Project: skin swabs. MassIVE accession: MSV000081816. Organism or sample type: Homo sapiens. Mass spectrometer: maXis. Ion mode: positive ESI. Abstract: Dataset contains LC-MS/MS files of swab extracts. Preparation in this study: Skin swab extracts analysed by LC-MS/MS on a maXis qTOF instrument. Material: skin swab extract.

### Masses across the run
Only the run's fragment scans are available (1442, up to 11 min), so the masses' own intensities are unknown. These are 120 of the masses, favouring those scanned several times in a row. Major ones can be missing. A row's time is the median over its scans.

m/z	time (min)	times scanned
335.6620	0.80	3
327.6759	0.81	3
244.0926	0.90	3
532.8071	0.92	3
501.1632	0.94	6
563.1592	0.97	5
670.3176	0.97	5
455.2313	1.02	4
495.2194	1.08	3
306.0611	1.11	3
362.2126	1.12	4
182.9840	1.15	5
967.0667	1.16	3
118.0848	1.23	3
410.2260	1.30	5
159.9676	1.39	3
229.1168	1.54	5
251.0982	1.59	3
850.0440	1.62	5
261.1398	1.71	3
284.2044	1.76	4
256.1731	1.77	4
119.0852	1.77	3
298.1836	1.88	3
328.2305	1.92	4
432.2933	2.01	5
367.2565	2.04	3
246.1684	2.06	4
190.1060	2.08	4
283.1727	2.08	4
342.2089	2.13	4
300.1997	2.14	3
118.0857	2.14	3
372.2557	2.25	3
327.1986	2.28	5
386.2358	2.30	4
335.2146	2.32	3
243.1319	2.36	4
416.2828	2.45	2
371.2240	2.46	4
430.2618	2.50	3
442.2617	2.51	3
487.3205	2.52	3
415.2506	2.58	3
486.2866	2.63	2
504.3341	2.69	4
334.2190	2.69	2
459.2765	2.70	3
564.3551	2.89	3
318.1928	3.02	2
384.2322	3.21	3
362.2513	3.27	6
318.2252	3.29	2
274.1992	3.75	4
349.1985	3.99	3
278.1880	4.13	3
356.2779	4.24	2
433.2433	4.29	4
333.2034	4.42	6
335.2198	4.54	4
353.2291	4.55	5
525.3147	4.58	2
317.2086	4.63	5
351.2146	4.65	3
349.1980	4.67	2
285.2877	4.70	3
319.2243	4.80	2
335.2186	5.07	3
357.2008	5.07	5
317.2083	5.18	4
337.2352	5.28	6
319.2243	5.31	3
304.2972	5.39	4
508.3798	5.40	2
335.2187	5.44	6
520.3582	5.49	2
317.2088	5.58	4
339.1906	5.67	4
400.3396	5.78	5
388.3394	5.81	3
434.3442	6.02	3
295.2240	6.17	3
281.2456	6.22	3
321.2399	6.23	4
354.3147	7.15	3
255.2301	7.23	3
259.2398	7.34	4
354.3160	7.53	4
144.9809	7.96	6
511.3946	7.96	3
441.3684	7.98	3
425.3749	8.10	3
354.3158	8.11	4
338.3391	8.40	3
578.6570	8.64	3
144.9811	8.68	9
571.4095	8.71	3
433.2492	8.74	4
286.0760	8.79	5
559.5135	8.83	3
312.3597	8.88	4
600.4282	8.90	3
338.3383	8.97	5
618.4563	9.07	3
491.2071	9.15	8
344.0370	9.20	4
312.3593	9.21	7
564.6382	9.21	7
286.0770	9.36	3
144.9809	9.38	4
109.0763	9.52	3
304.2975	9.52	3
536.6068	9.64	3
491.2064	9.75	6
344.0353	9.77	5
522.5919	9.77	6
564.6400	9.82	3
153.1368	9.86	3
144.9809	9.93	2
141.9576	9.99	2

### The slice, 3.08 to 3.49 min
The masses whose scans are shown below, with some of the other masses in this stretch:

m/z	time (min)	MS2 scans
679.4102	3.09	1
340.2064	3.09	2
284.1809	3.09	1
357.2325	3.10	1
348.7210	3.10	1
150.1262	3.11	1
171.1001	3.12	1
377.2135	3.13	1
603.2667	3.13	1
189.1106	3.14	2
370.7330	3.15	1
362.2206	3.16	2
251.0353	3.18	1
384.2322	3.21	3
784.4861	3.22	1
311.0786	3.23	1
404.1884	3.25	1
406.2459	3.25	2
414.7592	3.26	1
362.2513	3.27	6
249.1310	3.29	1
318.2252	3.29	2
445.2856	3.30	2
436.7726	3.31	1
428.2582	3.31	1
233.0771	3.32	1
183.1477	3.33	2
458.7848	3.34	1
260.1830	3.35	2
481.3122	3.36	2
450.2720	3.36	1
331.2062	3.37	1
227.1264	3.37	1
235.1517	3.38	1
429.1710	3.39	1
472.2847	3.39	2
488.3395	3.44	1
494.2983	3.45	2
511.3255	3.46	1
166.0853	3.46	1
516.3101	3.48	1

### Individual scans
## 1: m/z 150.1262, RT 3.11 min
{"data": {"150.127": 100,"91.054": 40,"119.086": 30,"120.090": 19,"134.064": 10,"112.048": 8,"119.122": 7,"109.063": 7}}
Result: The ion is C10H16N+. This scan alone may not settle the call.
Peaks:
91.054: C7H7+ (C3H9N lost)
119.086: C9H11+ (CH5N lost)
150.127: C10H16N+ (precursor)

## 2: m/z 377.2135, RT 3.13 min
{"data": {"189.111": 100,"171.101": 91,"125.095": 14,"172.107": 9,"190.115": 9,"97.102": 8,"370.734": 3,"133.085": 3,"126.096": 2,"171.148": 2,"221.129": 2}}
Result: The ion is C18H33O8+. Class: Fatty Acyls.
Peaks:
97.102: C7H13+
125.095: C8H13O+
171.101: C9H15O3+
189.111: C9H17O4+ (C9H16O4 lost)

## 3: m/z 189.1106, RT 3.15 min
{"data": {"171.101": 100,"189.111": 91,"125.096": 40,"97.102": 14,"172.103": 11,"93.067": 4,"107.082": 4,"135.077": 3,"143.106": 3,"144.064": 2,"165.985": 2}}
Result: [M+H]+ of Azelaic acid (C9H16O4); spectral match. O=C(O)CCCCCCCC(=O)O. Belongs to Lipids and lipid-like molecules / Fatty Acyls.
Peaks:
97.102: C7H13+ (C2H4O4 lost)
125.096: C8H13O+ (CH2O2 + H2O lost)
143.106: C8H15O2+ (CH2O2 lost)
171.101: C9H15O3+ (H2O lost)
189.111: C9H17O4+ (precursor)

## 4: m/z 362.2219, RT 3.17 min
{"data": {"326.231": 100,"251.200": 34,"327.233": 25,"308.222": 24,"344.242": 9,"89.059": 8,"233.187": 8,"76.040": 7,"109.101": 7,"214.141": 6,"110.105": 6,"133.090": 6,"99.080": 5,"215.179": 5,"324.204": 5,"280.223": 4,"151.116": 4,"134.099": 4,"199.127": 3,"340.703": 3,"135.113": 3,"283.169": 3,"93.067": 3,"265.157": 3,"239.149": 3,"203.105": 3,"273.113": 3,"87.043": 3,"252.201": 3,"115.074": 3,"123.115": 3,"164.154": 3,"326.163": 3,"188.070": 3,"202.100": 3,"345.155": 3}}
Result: By mass alone: 89.059 C4H9O2+, 76.040 C2H6NO2+.

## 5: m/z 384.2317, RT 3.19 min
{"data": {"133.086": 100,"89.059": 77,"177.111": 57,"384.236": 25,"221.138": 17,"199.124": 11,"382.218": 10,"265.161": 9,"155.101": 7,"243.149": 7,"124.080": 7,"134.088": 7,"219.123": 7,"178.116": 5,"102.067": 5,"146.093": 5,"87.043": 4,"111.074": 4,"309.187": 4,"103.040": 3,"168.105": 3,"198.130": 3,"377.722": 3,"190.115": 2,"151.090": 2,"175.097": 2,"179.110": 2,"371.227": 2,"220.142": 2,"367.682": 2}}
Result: Likely formula C18H35NO6 ([M+Na]+, ion C18H35NNaO6+). This ion alone may not settle the call.
Peaks:
89.059: C4H9O2+
133.086: C6H13O3+
146.093: C8H13NNa+
177.111: C8H17O4+
219.123: C10H19O5+ (C8H16NNaO lost)
221.138: C10H21O5+ (C8H14NNaO lost)
384.236: C18H35NNaO6+ (precursor)

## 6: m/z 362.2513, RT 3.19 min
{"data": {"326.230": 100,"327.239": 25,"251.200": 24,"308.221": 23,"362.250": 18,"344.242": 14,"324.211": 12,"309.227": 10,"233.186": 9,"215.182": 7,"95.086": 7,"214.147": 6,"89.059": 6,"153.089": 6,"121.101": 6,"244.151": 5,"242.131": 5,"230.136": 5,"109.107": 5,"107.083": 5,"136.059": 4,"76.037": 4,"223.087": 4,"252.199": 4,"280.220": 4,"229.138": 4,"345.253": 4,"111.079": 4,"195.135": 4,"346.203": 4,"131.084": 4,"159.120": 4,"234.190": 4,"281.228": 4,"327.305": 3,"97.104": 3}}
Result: Elutes with scan 5, and together they fit one molecule, C18H35NO6, as [M+Na]+ there and [M+H]+ here. So this ion is probably C18H36NO6+.
Peaks:
76.037: C2H6NO2+
89.059: C4H9O2+
95.086: C7H11+
121.101: C9H13+
136.059: C4H10NO4+
153.089: C9H13O2+
251.200: C16H27O2+
308.221: C18H30NO3+ (3 H2O lost)
326.230: C18H32NO4+ (2 H2O lost)
344.242: C18H34NO5+ (H2O lost)
362.250: C18H36NO6+ (precursor)
Candidates for C18H35NO6 [M+H]+, with the chance of each:
O=C(O)CNC(=O)CCCCCCCC(O)C(O)CCCCCCO (in silico): 17%
other: 83%

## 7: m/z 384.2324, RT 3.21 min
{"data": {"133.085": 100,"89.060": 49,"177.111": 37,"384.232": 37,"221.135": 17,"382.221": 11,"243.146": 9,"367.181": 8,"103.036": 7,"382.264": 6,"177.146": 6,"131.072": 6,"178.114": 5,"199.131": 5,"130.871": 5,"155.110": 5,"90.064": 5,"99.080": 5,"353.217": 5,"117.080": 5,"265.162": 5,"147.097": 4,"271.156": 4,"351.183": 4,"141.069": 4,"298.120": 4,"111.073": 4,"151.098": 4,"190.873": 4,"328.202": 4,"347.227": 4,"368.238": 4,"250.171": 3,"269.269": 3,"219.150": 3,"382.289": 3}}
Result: Likely formula C18H35NO6 ([M+Na]+, ion C18H35NNaO6+). This ion alone may not settle the call.
Peaks:
89.060: C4H9O2+
99.080: C6H11O+
133.085: C6H13O3+
177.111: C8H17O4+
265.162: C12H25O6+ (C6H10NNa lost)
271.156: C14H23O5+
384.232: C18H35NNaO6+ (precursor)

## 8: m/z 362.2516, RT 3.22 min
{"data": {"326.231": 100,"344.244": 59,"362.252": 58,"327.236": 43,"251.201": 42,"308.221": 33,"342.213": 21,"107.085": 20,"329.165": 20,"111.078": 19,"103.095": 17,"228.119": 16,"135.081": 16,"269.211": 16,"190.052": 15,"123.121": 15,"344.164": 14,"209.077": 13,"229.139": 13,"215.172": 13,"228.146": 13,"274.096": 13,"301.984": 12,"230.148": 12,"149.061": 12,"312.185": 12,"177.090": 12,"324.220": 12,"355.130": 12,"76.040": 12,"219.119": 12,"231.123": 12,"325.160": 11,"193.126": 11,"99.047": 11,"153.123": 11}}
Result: Appears at about the same time as scan 5, and together they fit one molecule, C18H35NO6, as [M+Na]+ there and [M+H]+ here. The ion is then C18H36NO6+.

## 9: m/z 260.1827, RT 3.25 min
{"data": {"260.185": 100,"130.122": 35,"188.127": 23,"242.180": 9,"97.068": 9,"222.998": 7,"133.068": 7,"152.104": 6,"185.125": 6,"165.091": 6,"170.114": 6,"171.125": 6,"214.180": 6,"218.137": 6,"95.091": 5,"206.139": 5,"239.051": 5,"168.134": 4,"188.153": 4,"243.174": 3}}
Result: Formula candidates: C13H26NO4+ 0.12. Mass differences fit C3H6 to 218.137.

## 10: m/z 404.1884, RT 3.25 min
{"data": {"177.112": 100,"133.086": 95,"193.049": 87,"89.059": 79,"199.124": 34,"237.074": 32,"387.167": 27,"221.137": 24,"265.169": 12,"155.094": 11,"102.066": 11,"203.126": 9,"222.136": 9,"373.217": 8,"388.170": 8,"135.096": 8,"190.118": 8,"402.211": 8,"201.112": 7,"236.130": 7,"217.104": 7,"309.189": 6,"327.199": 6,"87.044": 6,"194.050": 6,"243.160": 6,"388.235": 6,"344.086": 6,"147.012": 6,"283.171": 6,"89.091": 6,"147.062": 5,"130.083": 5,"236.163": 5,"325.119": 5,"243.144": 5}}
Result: Likely formula C18H26O9 ([M+NH4]+, ion C18H30NO9+). Class: Benzene and substituted derivatives.
Peaks:
87.044: C4H7O2+
89.059: C4H9O2+
133.086: C6H13O3+
177.112: C8H17O4+
193.049: C10H9O4+
201.112: C10H17O4+
203.126: C10H19O4+
221.137: C10H21O5+ (C8H9NO4 lost)
236.130: C13H18NO3+ (C5H12O6 lost)
236.163: C14H22NO2+ (C4H8O7 lost)
243.160: C13H23O4+ (C5H7NO5 lost)
387.167: C18H27O9+ (NH3 lost)
Candidates for C18H26O9 [M+NH4]+, with the chance of each:
O=C(O)c1ccccc1C(=O)OCCOCCOCCOCCOCCO (in silico): 13%
other: 87%

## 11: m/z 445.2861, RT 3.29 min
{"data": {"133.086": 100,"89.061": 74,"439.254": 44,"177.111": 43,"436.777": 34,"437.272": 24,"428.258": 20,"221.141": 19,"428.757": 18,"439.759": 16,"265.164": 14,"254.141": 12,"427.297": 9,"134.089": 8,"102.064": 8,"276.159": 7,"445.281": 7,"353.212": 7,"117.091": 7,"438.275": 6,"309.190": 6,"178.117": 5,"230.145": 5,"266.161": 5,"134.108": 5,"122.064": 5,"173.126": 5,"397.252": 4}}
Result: Mass differences fit NH3 to 428.258. By mass alone: 102.064 C3H8N3O+, 89.061 C4H9O2+. Possible markers: 89.061 (polyethylene glycol unit).

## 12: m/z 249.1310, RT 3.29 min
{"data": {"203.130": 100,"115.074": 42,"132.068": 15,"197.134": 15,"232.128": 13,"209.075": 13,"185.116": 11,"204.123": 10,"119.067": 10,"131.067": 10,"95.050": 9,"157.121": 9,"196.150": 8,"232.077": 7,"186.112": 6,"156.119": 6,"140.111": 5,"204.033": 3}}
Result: Formula candidates: C11H21O6+ 0.40. Mass differences fit CH2O2 + H2O to 185.116.

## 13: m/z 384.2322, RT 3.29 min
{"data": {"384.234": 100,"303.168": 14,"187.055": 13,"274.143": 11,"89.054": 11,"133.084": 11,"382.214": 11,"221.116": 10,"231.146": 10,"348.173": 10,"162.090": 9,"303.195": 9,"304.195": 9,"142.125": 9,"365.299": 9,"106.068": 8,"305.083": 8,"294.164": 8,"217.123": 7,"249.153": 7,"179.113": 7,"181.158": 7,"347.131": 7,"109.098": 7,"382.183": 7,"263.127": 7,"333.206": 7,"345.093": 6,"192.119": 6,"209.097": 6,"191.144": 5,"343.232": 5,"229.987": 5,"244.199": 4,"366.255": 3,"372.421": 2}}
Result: Best ion formula, uncertain: C18H35NNaO6+. This ion alone may not settle the call.

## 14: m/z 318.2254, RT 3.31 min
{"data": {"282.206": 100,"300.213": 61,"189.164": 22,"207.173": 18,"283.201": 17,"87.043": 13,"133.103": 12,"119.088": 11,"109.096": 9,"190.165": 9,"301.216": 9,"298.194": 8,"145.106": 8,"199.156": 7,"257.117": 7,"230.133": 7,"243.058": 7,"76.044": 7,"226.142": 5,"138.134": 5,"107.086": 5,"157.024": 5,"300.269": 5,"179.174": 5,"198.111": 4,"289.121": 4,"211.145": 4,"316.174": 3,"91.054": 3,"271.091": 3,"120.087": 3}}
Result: Formula candidates: C16H32NO5+ 0.90. Top candidate: [M+H]+ of C16H31NO5. If C16H32NO5+: assigned ions: 300.213 C16H30NO4+, 282.206 C16H28NO3+, 207.173 C14H23O+, 189.164 C14H21+, 133.103 C10H13+, 107.086 C8H11+, 87.043 C4H7O2+. Mass differences fit H2O to 300.213, 2 H2O to 282.206.

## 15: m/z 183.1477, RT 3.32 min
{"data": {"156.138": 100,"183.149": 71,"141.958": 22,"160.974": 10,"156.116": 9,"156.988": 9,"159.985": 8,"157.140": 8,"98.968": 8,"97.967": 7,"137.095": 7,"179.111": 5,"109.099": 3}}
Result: Likely formula C10H18N2O ([M+H]+, ion C10H19N2O+). This scan alone may not settle the call.
Peaks:
137.095: C9H13O+ (CH6N2 lost)
156.138: C9H18NO+ (HCN lost)
183.149: C10H19N2O+ (precursor)

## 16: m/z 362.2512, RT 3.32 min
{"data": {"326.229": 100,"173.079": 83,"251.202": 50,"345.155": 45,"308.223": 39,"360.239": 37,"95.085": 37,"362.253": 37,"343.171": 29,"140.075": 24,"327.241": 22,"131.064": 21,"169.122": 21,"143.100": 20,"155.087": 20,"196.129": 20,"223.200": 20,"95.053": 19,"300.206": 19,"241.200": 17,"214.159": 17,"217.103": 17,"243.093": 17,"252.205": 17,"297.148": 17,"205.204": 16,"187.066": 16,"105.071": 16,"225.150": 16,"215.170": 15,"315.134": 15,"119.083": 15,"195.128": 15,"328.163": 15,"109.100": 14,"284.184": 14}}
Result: Comes out with scan 5, and together they fit one molecule, C18H35NO6, as [M+Na]+ there and [M+H]+ here. So this ion is probably C18H36NO6+.

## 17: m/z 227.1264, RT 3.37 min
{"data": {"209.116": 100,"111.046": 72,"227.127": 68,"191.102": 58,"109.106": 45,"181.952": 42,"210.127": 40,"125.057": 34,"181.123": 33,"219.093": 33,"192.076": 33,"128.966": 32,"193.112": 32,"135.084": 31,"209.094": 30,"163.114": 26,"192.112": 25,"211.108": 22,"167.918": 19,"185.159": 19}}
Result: Mass differences fit H2O to 209.116.

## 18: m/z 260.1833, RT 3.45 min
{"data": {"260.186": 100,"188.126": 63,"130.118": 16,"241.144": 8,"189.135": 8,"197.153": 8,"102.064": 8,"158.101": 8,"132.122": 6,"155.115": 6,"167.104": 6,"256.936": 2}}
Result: Formula candidates: C13H26NO4+ 0.16.

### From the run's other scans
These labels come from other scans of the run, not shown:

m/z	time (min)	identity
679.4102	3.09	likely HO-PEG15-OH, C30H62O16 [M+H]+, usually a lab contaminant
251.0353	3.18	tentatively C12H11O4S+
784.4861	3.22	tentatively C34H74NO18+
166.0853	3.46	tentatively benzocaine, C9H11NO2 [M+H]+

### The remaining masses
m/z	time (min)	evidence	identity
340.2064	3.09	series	likely a PEG-type polymer or detergent, in a series with steps of C2H4O
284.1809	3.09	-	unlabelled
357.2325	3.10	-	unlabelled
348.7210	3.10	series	likely a PEG-type polymer or detergent, in a series with steps of C2H4O
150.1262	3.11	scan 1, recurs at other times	probably C10H16N+ (perhaps background, or a peak's tail)
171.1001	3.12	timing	probably [M+H-H2O]+ of the molecule that gives 189.1106 (putatively Azelaic acid)
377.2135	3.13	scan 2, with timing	probably [2M+H]+ of the molecule that gives 189.1106 (putatively Azelaic acid)
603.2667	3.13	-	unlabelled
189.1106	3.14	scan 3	putatively Azelaic acid, C9H16O4 [M+H]+
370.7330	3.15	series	likely a PEG-type polymer or detergent, in a series with steps of C2H4O
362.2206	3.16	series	likely a PEG-type polymer or detergent, in a series with steps of C2H4O
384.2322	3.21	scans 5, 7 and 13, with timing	probably [M+Na]+ of the molecule that gives 362.2513 (C18H35NO6)
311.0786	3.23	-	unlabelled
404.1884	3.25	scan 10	probably C18H26O9 [M+NH4]+
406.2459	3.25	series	likely a PEG-type polymer or detergent, in a series with steps of C2H4O
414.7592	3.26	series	likely a PEG-type polymer or detergent, in a series with steps of C2H4O
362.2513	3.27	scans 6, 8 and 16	probably C18H35NO6 [M+H]+
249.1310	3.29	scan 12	unlabelled
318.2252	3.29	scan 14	unlabelled
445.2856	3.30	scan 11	unlabelled
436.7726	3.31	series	likely a PEG-type polymer or detergent, in a series with steps of C2H4O
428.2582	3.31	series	likely a PEG-type polymer or detergent, in a series with steps of C2H4O
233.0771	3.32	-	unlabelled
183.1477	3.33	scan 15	probably C10H18N2O [M+H]+
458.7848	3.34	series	likely a PEG-type polymer or detergent, in a series with steps of C2H4O
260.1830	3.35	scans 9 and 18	unlabelled
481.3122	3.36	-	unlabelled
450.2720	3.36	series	likely a PEG-type polymer or detergent, in a series with steps of C2H4O
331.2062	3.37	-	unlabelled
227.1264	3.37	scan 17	unlabelled
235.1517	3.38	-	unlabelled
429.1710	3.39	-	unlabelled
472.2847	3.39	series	likely a PEG-type polymer or detergent, in a series with steps of C2H4O
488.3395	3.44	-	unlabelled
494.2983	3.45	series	likely a PEG-type polymer or detergent, in a series with steps of C2H4O
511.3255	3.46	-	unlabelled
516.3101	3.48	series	likely a PEG-type polymer or detergent, in a series with steps of C2H4O

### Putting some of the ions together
- At 3.14 min, 3 masses probably come from one molecule, putatively Azelaic acid (C9H16O4): 189.1106 [M+H]+, 171.1001 [M+H-H2O]+ and 377.2135 [2M+H]+.
- At 3.27 min, 2 masses probably come from one molecule, C18H35NO6: 362.2513 [M+H]+ and 384.2322 [M+Na]+.